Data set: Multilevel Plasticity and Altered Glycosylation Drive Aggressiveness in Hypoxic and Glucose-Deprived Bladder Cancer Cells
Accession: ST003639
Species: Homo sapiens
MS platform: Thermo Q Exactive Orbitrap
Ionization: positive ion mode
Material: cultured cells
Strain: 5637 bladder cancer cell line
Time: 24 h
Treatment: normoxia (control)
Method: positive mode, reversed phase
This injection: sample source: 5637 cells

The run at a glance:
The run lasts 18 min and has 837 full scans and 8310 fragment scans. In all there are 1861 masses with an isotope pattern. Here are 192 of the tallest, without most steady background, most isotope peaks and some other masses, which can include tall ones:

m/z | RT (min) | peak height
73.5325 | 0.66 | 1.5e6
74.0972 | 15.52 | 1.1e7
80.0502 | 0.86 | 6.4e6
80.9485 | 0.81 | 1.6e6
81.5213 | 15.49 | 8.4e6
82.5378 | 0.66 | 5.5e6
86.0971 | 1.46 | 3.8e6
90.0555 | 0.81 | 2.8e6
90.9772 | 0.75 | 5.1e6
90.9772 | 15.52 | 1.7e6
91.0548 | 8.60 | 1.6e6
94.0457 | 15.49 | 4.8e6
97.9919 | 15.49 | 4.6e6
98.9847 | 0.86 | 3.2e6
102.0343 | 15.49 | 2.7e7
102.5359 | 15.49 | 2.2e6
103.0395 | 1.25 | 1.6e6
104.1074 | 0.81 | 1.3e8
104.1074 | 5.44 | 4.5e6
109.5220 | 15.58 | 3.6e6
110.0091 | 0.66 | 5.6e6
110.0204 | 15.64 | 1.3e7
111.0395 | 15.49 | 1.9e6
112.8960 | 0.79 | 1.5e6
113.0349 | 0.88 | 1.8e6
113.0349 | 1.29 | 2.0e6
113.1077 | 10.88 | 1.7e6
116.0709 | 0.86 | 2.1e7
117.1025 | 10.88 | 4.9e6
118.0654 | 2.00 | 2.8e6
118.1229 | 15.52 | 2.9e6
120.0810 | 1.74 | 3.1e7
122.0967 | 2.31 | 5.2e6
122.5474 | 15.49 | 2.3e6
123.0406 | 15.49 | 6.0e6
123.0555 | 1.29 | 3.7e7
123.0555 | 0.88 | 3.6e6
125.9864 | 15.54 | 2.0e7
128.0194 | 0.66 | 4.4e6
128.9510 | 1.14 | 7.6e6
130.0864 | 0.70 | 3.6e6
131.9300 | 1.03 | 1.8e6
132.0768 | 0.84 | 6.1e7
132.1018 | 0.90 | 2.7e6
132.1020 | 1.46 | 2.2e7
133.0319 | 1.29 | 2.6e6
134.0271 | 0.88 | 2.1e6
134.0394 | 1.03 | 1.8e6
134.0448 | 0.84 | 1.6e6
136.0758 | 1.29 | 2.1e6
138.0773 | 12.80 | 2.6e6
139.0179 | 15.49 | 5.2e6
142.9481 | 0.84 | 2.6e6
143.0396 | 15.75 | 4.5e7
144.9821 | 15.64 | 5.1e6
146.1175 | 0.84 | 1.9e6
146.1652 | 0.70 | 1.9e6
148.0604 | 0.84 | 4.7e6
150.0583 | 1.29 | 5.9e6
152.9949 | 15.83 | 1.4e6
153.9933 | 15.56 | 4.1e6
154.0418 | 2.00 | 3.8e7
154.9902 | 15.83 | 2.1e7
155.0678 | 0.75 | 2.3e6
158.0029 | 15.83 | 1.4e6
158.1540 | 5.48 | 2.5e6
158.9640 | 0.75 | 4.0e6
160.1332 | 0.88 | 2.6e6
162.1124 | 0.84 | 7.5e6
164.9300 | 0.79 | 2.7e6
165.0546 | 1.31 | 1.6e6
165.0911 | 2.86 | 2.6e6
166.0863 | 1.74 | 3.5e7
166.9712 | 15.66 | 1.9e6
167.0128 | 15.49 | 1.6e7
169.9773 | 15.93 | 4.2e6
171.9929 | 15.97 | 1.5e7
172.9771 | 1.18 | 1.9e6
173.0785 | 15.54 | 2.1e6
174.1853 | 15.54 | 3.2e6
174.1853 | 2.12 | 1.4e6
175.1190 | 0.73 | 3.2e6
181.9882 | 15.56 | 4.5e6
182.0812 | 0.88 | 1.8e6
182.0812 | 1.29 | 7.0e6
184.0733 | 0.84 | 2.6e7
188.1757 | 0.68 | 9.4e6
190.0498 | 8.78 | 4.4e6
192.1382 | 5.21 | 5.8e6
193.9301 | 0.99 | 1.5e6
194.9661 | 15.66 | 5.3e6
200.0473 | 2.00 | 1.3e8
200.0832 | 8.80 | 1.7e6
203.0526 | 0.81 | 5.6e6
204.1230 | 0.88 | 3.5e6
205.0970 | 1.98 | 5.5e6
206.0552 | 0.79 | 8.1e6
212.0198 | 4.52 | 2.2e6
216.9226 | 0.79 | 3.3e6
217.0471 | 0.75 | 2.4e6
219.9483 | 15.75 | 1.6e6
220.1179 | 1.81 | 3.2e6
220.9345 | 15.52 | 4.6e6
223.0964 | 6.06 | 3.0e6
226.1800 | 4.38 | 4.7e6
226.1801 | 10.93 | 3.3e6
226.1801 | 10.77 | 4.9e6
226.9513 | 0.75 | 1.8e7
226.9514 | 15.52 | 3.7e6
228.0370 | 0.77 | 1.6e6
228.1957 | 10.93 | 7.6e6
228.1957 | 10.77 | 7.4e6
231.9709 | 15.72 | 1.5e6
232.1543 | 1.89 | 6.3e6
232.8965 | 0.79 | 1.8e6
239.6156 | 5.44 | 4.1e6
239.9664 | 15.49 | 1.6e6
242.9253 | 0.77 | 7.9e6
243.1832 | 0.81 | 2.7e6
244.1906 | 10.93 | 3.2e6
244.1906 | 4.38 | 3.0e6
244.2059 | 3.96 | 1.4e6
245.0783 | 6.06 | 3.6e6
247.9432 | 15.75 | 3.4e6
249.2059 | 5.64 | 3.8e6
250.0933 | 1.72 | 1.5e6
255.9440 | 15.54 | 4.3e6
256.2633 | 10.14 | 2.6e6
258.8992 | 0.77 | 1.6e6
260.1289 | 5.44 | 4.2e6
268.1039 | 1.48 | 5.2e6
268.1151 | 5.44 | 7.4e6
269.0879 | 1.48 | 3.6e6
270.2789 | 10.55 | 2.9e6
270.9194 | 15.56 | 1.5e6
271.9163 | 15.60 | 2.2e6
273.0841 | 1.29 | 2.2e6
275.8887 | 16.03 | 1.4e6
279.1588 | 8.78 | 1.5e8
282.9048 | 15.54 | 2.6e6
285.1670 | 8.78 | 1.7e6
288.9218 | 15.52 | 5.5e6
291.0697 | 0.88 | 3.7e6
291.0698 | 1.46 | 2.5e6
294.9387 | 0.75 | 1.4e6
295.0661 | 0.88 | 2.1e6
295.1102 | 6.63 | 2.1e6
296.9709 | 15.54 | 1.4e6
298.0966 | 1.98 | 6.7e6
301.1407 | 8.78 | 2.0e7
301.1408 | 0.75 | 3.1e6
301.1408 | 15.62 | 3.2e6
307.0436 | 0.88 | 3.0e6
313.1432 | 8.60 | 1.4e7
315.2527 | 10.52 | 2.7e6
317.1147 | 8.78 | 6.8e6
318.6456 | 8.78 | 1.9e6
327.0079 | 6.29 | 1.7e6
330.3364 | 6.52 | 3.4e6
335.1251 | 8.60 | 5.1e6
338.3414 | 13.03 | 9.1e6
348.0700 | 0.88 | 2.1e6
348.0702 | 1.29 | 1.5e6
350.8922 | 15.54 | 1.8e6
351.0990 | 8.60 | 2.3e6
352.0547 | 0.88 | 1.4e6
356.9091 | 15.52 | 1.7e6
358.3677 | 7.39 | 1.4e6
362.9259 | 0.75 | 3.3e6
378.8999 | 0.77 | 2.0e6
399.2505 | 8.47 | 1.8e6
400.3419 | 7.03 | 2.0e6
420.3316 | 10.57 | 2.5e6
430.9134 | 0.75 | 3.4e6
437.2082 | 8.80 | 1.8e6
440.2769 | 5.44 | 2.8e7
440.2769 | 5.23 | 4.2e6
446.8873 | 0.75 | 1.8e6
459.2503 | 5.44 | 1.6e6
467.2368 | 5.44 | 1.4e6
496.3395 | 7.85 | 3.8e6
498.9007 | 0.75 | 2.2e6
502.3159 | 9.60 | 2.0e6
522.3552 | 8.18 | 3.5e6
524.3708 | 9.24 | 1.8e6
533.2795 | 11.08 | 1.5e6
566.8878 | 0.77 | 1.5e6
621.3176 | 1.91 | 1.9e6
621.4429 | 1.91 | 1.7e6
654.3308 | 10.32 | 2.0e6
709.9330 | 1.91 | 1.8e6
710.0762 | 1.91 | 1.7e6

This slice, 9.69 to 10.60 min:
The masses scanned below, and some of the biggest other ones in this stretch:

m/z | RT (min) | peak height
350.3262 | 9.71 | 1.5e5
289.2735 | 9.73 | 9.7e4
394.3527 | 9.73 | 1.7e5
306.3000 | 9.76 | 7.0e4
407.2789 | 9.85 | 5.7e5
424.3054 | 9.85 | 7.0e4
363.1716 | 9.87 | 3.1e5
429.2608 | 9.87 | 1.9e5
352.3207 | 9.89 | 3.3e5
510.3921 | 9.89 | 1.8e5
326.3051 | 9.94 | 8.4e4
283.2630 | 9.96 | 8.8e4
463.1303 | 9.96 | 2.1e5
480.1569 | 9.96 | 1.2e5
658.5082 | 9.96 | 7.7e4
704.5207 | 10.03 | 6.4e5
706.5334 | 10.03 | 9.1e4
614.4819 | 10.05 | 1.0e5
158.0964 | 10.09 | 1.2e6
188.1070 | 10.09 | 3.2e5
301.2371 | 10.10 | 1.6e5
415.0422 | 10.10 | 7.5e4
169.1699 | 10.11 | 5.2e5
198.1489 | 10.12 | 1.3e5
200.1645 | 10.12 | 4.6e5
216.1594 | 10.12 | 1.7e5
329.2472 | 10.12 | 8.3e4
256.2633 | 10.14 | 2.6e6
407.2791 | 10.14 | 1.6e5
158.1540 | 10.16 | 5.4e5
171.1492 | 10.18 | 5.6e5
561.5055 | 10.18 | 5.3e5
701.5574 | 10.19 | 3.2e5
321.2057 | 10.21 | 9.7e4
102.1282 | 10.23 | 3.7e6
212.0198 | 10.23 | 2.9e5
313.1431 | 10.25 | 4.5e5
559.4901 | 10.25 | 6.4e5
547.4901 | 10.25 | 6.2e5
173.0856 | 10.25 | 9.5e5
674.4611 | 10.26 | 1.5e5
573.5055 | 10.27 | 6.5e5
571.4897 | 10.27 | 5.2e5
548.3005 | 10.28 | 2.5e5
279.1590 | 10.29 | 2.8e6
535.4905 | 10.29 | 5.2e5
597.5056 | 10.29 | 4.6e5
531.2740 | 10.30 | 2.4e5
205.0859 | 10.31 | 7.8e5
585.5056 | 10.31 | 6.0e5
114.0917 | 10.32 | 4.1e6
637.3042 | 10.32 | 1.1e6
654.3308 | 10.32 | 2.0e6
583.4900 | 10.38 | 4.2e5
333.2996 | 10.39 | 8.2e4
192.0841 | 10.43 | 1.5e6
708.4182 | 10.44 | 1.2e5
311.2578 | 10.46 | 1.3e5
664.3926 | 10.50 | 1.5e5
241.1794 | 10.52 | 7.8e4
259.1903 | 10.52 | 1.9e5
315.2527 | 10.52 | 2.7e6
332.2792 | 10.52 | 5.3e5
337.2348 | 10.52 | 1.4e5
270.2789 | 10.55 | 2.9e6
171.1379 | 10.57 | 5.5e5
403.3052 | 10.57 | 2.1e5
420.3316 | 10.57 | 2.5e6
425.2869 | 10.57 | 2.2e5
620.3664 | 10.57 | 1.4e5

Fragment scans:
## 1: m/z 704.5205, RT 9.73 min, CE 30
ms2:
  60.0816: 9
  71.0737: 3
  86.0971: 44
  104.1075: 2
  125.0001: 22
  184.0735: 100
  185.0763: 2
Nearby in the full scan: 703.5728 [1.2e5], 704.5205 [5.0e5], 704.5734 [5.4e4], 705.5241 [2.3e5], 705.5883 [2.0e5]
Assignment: [M+H]+ of PC 30:1, C38H74NO8P (rule-based lipid annotation). Only the total of carbons and double bonds is known.
Annotated peaks:
  60.0816 = C3H10N+
  86.0971 = C5H12N+
  125.0001 = C2H6O4P+
  184.0735 = C5H15NO4P+

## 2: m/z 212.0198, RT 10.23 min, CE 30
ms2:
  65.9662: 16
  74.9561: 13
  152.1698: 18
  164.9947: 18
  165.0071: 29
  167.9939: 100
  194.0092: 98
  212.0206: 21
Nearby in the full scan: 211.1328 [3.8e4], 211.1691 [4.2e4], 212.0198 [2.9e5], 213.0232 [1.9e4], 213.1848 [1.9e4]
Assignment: Ion C9H10NOS2+, likely [M+H]+ of C9H9NOS2; structure open. This scan alone may not settle the call. Confidence 0.89.
Possible structures for C9H9NOS2 [M+H]+ (probability):
  2-(1,3-benzothiazol-2-ylsulfanyl)ethanol, OCCSc1nc2ccccc2s1: 0.37
  1-(1,3-benzothiazol-2-ylsulfanyl)ethanol, CC(O)Sc1nc2ccccc2s1: 0.06
  3-(1-hydroxyethyl)-1,3-benzothiazole-2-thione, CC(O)n1c(=S)sc2ccccc21: 0.03
  none of these: 0.54
Annotated peaks:
  167.9939 = C7H6NS2+ (C2H4O lost)
  194.0092 = C9H8NS2+ (H2O lost)
  212.0206 = precursor

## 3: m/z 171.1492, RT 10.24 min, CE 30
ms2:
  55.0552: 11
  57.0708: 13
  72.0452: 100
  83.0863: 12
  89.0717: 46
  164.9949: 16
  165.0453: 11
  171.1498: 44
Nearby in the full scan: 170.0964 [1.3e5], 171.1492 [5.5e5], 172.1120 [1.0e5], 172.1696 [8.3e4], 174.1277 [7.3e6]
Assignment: Ion C9H19N2O+, likely [M+H]+ of C9H18N2O; structure open. Confidence 0.87.
Possible structures for C9H18N2O [M+H]+ (probability):
  3-Cyclohexyl-1,1-dimethylurea, CN(C)C(=O)NC1CCCCC1: 0.16
  none of these: 0.84
Annotated peaks:
  55.0552 = C4H7+ (C5H12N2O lost)
  57.0708 = C4H9+ (C5H10N2O lost)
  72.0452 = C3H6NO+ (C6H13N lost)
  83.0863 = C6H11+ (C3H8N2O lost)
  89.0717 = C3H9N2O+ (C6H10 lost)
  171.1498 = precursor

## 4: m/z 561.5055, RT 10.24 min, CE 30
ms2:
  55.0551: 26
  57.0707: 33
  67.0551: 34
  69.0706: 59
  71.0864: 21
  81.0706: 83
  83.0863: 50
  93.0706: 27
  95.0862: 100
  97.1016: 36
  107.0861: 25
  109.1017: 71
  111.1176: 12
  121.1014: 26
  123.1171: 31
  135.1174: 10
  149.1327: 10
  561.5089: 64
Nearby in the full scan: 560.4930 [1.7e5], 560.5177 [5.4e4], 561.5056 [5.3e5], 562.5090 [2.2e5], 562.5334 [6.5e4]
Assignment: Small ions: 149.1327 C11H17+, 135.1174 C10H15+, 123.1171 C9H15+, 121.1014 C9H13+, 111.1176 C8H15+, 109.1017 C8H13+, 107.0861 C8H11+, 97.1016 C7H13+, 95.0862 C7H11+, 93.0706 C7H9+, 83.0863 C6H11+, 81.0706 C6H9+, 71.0864 C5H11+, 69.0706 C5H9+, 67.0551 C5H7+, 57.0707 C4H9+, 55.0551 C4H7+. No confident formula. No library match.

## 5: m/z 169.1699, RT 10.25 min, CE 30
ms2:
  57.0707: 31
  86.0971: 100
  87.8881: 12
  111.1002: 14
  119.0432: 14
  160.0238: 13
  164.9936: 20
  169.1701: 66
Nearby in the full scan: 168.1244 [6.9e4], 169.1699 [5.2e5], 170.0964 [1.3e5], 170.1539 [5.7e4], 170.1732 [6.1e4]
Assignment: The ion is C10H21N2+. This scan alone may not settle the call. Confidence 0.97.
Annotated peaks:
  57.0707 = C4H9+ (C6H12N2 lost)
  86.0971 = C5H12N+ (C5H9N lost)
  169.1701 = precursor

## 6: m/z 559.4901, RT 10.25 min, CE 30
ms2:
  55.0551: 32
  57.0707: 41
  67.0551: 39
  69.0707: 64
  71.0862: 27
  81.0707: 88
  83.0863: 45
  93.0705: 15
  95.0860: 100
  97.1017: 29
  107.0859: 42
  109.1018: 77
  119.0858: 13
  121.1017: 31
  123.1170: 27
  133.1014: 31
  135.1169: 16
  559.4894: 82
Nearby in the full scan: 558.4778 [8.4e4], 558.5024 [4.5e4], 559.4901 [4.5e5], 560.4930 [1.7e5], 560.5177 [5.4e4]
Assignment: Small ions: 135.1169 C10H15+, 133.1014 C10H13+, 123.1170 C9H15+, 121.1017 C9H13+, 119.0858 C9H11+, 109.1018 C8H13+, 107.0859 C8H11+, 97.1017 C7H13+, 95.0860 C7H11+, 93.0705 C7H9+, 83.0863 C6H11+, 81.0707 C6H9+, 71.0862 C5H11+, 69.0707 C5H9+, 67.0551 C5H7+, 57.0707 C4H9+, 55.0551 C4H7+. Ranked ion formulas (unconfirmed): C37H67OS+, score 0.34. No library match.

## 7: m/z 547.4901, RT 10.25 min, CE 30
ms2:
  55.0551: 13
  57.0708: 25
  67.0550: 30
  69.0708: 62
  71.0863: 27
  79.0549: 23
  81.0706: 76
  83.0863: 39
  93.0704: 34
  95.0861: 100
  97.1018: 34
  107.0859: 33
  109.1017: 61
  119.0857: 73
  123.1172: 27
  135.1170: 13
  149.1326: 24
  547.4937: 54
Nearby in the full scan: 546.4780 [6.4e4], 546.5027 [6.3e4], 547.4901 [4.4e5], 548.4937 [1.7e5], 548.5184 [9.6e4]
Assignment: Small ions: 149.1326 C11H17+, 135.1170 C10H15+, 123.1172 C9H15+, 119.0857 C9H11+, 109.1017 C8H13+, 107.0859 C8H11+, 97.1018 C7H13+, 95.0861 C7H11+, 93.0704 C7H9+, 83.0863 C6H11+, 81.0706 C6H9+, 79.0549 C6H7+, 71.0863 C5H11+, 69.0708 C5H9+, 67.0550 C5H7+. Ranked ion formulas (unconfirmed): C36H67OS+, score 0.30. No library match.

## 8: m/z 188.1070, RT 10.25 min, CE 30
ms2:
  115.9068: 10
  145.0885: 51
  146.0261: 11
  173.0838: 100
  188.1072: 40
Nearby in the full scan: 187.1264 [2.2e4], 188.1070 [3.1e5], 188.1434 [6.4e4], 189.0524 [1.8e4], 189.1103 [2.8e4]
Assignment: Best ion formula, uncertain: C12H14NO+. Confidence 0.88.
Possible structures for C12H13NO [M+H]+ (probability):
  7-methoxy-1,4-dimethylisoquinoline, COc1ccc2c(C)cnc(C)c2c1: 0.05
  6-methoxy-4,8-dimethylquinoline, COc1cc(C)c2nccc(C)c2c1 (in silico): 0.03
  7-methoxy-2,4-dimethylquinoline, COc1ccc2c(C)cc(C)nc2c1: 0.03
  none of these: 0.89
Annotated peaks:
  145.0885 = C10H11N+•
  173.0838 = C11H11NO+•
  188.1072 = precursor

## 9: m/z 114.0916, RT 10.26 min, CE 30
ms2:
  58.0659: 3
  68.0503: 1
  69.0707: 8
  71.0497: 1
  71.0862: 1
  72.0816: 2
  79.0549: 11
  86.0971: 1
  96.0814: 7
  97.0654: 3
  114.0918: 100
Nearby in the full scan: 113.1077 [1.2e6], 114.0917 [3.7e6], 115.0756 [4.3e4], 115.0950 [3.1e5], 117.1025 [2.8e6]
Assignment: Likely Caprolactam, OC1=NCCCCC1 (C6H11NO, [M+H]+). Confidence 0.72.
Possible structures for C6H11NO [M+H]+ (probability):
  Caprolactam, OC1=NCCCCC1: 0.72
  none of these: 0.28
Annotated peaks:
  58.0659 = C3H8N+ (C3H4O lost)
  68.0503 = C4H6N+ (C2H6O lost)
  69.0707 = C5H9+ (CH3NO lost)
  71.0497 = C4H7O+ (C2H5N lost)
  71.0862 = C5H11+ (HNCO lost)
  72.0816 = C4H10N+ (C2H2O lost)
  79.0549 = C6H7+ (H2O + NH3 lost)
  86.0971 = C5H12N+ (CO lost)
  96.0814 = C6H10N+ (H2O lost)
  97.0654 = C6H9O+ (NH3 lost)
  114.0918 = precursor

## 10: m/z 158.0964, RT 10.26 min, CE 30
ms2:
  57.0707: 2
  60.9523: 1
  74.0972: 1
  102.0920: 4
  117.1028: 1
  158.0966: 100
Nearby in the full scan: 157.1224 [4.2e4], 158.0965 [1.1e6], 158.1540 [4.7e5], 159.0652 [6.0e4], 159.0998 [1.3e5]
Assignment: Best ion formula, uncertain: C11H12N+. This scan alone may not settle the call.

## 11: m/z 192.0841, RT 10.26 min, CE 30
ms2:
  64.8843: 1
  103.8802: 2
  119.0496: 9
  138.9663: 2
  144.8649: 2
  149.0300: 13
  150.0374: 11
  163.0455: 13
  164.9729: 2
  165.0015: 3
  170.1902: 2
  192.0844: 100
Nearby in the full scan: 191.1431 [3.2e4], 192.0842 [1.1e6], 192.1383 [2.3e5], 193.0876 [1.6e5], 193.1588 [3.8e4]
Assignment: Best ion formula, uncertain: C11H14NS+. This spectrum alone may not be enough to confirm it. Confidence 0.84.
Annotated peaks:
  149.0300 = C8H7NS+•
  150.0374 = C8H8NS+ (C3H6 lost)
  163.0455 = C9H9NS+•
  192.0844 = precursor

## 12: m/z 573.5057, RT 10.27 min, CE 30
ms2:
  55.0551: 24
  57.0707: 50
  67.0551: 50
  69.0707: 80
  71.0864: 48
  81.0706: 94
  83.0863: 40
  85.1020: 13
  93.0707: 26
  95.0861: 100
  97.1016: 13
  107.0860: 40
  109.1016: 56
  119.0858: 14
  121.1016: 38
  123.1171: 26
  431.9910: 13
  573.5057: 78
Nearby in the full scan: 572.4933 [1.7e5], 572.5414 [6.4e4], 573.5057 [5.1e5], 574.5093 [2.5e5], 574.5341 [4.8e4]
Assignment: Small ions: 123.1171 C9H15+, 121.1016 C9H13+, 119.0858 C9H11+, 109.1016 C8H13+, 107.0860 C8H11+, 97.1016 C7H13+, 95.0861 C7H11+, 93.0707 C7H9+, 85.1020 C6H13+, 83.0863 C6H11+, 81.0706 C6H9+, 71.0864 C5H11+, 69.0707 C5H9+, 67.0551 C5H7+, 57.0707 C4H9+, 55.0551 C4H7+. Ranked ion formulas (unconfirmed): C38H69OS+, score 0.32. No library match.

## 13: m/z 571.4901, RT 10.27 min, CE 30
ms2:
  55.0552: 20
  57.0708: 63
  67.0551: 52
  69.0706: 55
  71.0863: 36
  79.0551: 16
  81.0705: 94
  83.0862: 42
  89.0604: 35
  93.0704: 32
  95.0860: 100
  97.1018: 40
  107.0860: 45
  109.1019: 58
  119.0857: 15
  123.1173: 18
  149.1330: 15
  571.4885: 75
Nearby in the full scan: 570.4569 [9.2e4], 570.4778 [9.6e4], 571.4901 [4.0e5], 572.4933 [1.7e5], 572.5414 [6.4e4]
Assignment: Small ions: 149.1330 C11H17+, 123.1173 C9H15+, 119.0857 C9H11+, 109.1019 C8H13+, 107.0860 C8H11+, 97.1018 C7H13+, 95.0860 C7H11+, 93.0704 C7H9+, 89.0604 C4H9O2+, 83.0862 C6H11+, 81.0705 C6H9+, 79.0551 C6H7+, 71.0863 C5H11+, 69.0706 C5H9+, 67.0551 C5H7+. No confident formula. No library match.

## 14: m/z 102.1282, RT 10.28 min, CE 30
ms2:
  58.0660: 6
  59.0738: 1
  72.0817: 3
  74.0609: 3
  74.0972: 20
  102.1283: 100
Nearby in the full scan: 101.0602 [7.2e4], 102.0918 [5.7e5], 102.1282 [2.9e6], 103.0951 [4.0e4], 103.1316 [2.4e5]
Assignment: Likely Triethylamine, CCN(CC)CC (C6H15N, [M+H]+). Confidence 0.76.
Possible structures for C6H15N [M+H]+ (probability):
  Triethylamine, CCN(CC)CC: 0.76
  none of these: 0.24
Annotated peaks:
  58.0660 = C3H8N+ (C3H8 lost)
  72.0817 = C4H10N+ (C2H6 lost)
  74.0972 = C4H12N+ (C2H4 lost)
  102.1283 = precursor

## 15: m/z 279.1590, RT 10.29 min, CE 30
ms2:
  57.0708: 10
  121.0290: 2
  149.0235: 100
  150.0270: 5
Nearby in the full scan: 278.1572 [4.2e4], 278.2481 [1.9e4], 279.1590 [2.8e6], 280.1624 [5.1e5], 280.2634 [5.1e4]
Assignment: Tentatively Dibutyl phthalate, CCCCOC(=O)c1ccccc1C(=O)OCCCC or a related isomer (C16H22O4, [M+H]+). Confidence 0.68.
Annotated peaks:
  57.0708 = C4H9+
  149.0235 = C8H5O3+ (C8H18O lost)

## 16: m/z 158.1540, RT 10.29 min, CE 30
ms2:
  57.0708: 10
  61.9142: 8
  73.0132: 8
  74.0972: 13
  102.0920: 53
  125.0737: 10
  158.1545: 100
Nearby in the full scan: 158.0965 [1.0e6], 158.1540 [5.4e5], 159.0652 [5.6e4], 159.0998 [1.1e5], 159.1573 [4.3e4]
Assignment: Ion C9H20NO+, likely [M+H]+ of C9H19NO; structure open. Confidence 0.83. The spectrum may be mixed.
Annotated peaks:
  57.0708 = C4H9+ (C5H11NO lost)
  74.0972 = C4H12N+ (C5H8O lost)
  102.0920 = C5H12NO+ (C4H8 lost)
  158.1545 = precursor

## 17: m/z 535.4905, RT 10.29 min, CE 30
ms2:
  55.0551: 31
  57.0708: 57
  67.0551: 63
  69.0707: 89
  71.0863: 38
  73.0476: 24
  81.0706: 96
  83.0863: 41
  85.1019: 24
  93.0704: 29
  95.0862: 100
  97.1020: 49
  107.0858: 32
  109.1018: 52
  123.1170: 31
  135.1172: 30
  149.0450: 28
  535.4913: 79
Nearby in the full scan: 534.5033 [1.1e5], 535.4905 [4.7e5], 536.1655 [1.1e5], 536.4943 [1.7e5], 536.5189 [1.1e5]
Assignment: Small ions: 149.0450 C5H9O5+, 135.1172 C10H15+, 123.1170 C9H15+, 109.1018 C8H13+, 107.0858 C8H11+, 97.1020 C7H13+, 95.0862 C7H11+, 93.0704 C7H9+, 85.1019 C6H13+, 83.0863 C6H11+, 81.0706 C6H9+, 71.0863 C5H11+, 69.0707 C5H9+, 67.0551 C5H7+, 55.0551 C4H7+. No confident formula. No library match.

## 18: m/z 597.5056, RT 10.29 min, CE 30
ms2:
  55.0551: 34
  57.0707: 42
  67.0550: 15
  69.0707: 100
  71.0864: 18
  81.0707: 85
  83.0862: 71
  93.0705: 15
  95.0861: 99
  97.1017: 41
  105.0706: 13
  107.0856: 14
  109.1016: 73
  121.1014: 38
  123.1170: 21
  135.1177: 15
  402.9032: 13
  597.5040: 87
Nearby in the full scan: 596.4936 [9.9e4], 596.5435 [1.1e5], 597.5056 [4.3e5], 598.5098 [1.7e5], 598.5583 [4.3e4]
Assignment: Small ions: 135.1177 C10H15+, 123.1170 C9H15+, 121.1014 C9H13+, 109.1016 C8H13+, 107.0856 C8H11+, 105.0706 C8H9+, 97.1017 C7H13+, 95.0861 C7H11+, 93.0705 C7H9+, 83.0862 C6H11+, 81.0707 C6H9+, 71.0864 C5H11+, 69.0707 C5H9+, 67.0550 C5H7+, 57.0707 C4H9+. No confident formula. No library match.

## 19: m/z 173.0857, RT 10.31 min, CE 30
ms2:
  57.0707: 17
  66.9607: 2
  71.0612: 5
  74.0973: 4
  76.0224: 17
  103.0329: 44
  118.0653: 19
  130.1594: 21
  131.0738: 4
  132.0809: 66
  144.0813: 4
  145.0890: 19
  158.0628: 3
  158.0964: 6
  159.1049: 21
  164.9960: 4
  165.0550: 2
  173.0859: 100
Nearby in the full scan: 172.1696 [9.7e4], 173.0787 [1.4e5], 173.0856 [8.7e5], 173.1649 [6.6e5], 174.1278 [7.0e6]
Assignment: Best ion formula, uncertain: C6H13N4S+. The spectrum may be mixed.

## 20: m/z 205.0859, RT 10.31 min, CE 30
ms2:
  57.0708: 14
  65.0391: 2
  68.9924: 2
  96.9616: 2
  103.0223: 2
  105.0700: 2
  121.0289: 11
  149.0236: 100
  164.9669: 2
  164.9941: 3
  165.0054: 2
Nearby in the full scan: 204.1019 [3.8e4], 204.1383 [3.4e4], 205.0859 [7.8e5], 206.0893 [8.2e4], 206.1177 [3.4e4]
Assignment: Likely Monobutyl phthalate, CCCCOC(=O)c1ccccc1C(=O)O or a close isomer (C12H14O4, [M+H-H2O]+). Confidence 0.86. Class: Benzene and substituted derivatives.
Possible structures for C12H14O4 [M+H-H2O]+ (probability):
  Monobutyl phthalate, CCCCOC(=O)c1ccccc1C(=O)O: 0.41
  none of these: 0.59
Annotated peaks:
  57.0708 = C4H9+ (C8H4O3 lost)
  121.0289 = C7H5O2+ (C5H8O lost)
  149.0236 = C8H5O3+ (C4H8 lost)

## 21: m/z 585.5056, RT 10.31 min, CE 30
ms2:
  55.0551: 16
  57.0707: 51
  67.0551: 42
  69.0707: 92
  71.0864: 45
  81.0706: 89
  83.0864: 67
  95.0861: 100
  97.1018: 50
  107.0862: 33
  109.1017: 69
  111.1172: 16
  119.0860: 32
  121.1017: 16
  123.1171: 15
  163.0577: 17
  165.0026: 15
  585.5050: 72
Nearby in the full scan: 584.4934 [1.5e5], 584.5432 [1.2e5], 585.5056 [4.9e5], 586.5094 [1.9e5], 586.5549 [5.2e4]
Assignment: Ranked ion formulas (unconfirmed): C39H69OS+, score 0.75. The first would be C39H68OS as [M+H]+. If C39H69OS+: fragments: 163.0577 C10H11S+, 123.1171 C9H15+, 121.1017 C9H13+, 119.0860 C9H11+, 111.1172 C8H15+, 109.1017 C8H13+, 107.0862 C8H11+, 97.1018 C7H13+, 95.0861 C7H11+, 83.0864 C6H11+, 81.0706 C6H9+, 71.0864 C5H11+, 69.0707 C5H9+, 67.0551 C5H7+, 57.0707 C4H9+, 55.0551 C4H7+. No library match.

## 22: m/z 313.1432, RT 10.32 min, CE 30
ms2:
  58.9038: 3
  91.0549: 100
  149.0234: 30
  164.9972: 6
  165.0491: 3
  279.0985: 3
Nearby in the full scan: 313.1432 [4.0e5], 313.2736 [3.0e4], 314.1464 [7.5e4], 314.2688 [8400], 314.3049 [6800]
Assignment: Tentatively Benzyl butyl phthalate, CCCCOC(=O)c1ccccc1C(=O)OCc1ccccc1 or a related isomer (C19H20O4, [M+H]+). Confidence 0.64.
Annotated peaks:
  91.0549 = C7H7+
  149.0234 = C8H5O3+ (C11H16O lost)

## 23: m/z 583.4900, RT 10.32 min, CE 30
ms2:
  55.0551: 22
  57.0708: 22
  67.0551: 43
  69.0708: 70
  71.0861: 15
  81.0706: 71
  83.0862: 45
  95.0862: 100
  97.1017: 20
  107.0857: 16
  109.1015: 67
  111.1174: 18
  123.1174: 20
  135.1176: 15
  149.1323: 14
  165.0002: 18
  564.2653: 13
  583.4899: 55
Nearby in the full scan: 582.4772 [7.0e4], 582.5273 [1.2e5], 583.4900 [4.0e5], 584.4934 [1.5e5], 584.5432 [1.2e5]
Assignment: Small ions: 135.1176 C10H15+, 123.1174 C9H15+, 111.1174 C8H15+, 109.1015 C8H13+, 107.0857 C8H11+, 97.1017 C7H13+, 95.0862 C7H11+, 83.0862 C6H11+, 81.0706 C6H9+, 71.0861 C5H11+, 69.0708 C5H9+, 67.0551 C5H7+. No confident formula. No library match.

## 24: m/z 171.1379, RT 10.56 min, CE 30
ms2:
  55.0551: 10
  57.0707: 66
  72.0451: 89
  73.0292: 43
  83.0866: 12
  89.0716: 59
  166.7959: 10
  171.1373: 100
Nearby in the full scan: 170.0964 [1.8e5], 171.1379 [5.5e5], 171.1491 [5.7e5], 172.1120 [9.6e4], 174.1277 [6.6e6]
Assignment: Ion C10H19O2+, likely [M+H]+ of C10H18O2; structure open. The spectrum may be mixed.

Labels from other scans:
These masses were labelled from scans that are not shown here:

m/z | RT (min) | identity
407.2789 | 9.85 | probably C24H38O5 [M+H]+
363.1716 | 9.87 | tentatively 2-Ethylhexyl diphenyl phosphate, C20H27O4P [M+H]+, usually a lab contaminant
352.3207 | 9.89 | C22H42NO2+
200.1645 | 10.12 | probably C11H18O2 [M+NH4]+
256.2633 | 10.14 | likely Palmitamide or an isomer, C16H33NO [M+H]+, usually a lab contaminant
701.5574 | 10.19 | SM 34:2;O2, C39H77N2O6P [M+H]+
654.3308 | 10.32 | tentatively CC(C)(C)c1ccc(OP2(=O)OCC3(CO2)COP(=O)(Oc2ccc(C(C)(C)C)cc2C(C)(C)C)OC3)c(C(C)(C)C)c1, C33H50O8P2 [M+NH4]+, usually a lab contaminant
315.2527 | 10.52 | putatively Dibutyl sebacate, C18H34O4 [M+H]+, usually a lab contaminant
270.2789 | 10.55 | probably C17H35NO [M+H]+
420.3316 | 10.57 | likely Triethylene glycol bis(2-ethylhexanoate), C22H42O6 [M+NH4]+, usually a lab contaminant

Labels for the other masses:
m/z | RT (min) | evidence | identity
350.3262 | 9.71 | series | probably a PEG-type polymer or detergent, one of a series 44.026 Da apart in neutral mass
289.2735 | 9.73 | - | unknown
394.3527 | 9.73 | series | probably a PEG-type polymer or detergent, one of a series 44.026 Da apart in neutral mass
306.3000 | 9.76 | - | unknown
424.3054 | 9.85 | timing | probably [M+NH4]+ of the molecule that gives 407.2789 (C24H38O5)
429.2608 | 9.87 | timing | probably [M+Na]+ of the molecule that gives 407.2789 (C24H38O5)
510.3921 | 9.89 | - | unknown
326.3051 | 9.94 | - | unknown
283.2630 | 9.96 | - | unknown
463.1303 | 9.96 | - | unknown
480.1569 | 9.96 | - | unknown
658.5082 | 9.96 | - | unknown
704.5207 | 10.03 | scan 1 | PC 30:1, C38H74NO8P [M+H]+
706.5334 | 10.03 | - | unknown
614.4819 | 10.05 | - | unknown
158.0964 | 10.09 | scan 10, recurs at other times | tentatively C11H12N+ (perhaps background, or a peak's tail)
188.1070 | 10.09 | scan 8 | tentatively C12H14NO+
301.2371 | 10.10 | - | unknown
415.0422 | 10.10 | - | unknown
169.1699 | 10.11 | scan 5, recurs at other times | probably C10H21N2+ (perhaps background, or a peak's tail)
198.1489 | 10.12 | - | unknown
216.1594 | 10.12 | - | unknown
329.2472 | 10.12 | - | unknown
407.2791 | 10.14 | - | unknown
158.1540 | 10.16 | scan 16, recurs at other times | probably C9H19NO [M+H]+ (the spectrum may be mixed) (perhaps background, or a peak's tail)
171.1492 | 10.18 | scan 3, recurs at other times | probably C9H18N2O [M+H]+ (perhaps background, or a peak's tail)
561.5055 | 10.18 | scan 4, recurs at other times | unknown (perhaps background, or a peak's tail)
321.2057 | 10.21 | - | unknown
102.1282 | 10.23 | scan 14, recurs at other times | likely Triethylamine, C6H15N [M+H]+, usually a lab contaminant (perhaps background, or a peak's tail)
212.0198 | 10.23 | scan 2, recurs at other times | probably C9H9NOS2 [M+H]+ (perhaps background, or a peak's tail)
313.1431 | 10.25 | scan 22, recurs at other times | tentatively Benzyl butyl phthalate or an isomer, C19H20O4 [M+H]+, usually a lab contaminant (perhaps background, or a peak's tail)
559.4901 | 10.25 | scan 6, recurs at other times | unknown (perhaps background, or a peak's tail)
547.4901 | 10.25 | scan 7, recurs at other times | unknown (perhaps background, or a peak's tail)
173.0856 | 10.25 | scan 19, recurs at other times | tentatively C6H13N4S+ (the spectrum may be mixed) (perhaps background, or a peak's tail)
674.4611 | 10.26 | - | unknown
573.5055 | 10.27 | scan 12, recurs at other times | unknown (perhaps background, or a peak's tail)
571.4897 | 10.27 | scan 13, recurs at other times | unknown (perhaps background, or a peak's tail)
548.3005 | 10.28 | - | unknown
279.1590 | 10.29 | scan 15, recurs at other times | tentatively Dibutyl phthalate or an isomer, C16H22O4 [M+H]+, usually a lab contaminant (perhaps background, or a peak's tail)
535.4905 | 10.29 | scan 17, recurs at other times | unknown (perhaps background, or a peak's tail)
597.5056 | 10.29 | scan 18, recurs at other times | unknown (perhaps background, or a peak's tail)
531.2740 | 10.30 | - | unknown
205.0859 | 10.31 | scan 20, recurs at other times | likely Monobutyl phthalate or an isomer, C12H14O4 [M+H-H2O]+, usually a lab contaminant (perhaps background, or a peak's tail)
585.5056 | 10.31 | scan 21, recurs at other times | unknown (perhaps background, or a peak's tail)
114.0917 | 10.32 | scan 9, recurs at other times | likely Caprolactam, C6H11NO [M+H]+, usually a lab contaminant (perhaps background, or a peak's tail)
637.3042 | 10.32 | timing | probably [M+H]+ of the molecule that gives 654.3308 (C33H50O8P2), usually a lab contaminant
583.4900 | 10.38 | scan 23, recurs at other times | unknown (perhaps background, or a peak's tail)
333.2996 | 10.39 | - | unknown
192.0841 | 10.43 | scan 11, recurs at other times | tentatively C11H14NS+ (perhaps background, or a peak's tail)
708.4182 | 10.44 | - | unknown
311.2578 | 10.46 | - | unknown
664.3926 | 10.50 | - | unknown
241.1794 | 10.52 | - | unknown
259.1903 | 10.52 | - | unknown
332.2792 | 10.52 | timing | probably [M+NH4]+ of the molecule that gives 315.2527 (putatively Dibutyl sebacate), usually a lab contaminant
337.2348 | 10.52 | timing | probably [M+Na]+ of the molecule that gives 315.2527 (putatively Dibutyl sebacate), usually a lab contaminant
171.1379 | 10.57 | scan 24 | probably C10H18O2 [M+H]+ (the spectrum may be mixed)
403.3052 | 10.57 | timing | probably [M+H]+ of the molecule that gives 420.3316 (likely Triethylene glycol bis(2-ethylhexanoate)), usually a lab contaminant
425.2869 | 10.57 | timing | probably [M+Na]+ of the molecule that gives 420.3316 (likely Triethylene glycol bis(2-ethylhexanoate)), usually a lab contaminant
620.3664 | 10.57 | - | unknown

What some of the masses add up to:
- At 9.85 min, 3 masses probably come from one molecule, C24H38O5: 407.2789 [M+H]+, 429.2608 [M+Na]+ and 424.3054 [M+NH4]+.
- At 10.32 min, 2 masses probably come from one molecule, tentatively CC(C)(C)c1ccc(OP2(=O)OCC3(CO2)COP(=O)(Oc2ccc(C(C)(C)C)cc2C(C)(C)C)OC3)c(C(C)(C)C)c1 (C33H50O8P2), usually a lab contaminant: 654.3308 [M+NH4]+ and 637.3042 [M+H]+.
- At 10.52 min, 3 masses probably come from one molecule, putatively Dibutyl sebacate (C18H34O4), usually a lab contaminant: 315.2527 [M+H]+, 337.2348 [M+Na]+ and 332.2792 [M+NH4]+.
- At 10.57 min, 3 masses probably come from one molecule, likely Triethylene glycol bis(2-ethylhexanoate) (C22H42O6), usually a lab contaminant: 420.3316 [M+NH4]+, 403.3052 [M+H]+ and 425.2869 [M+Na]+.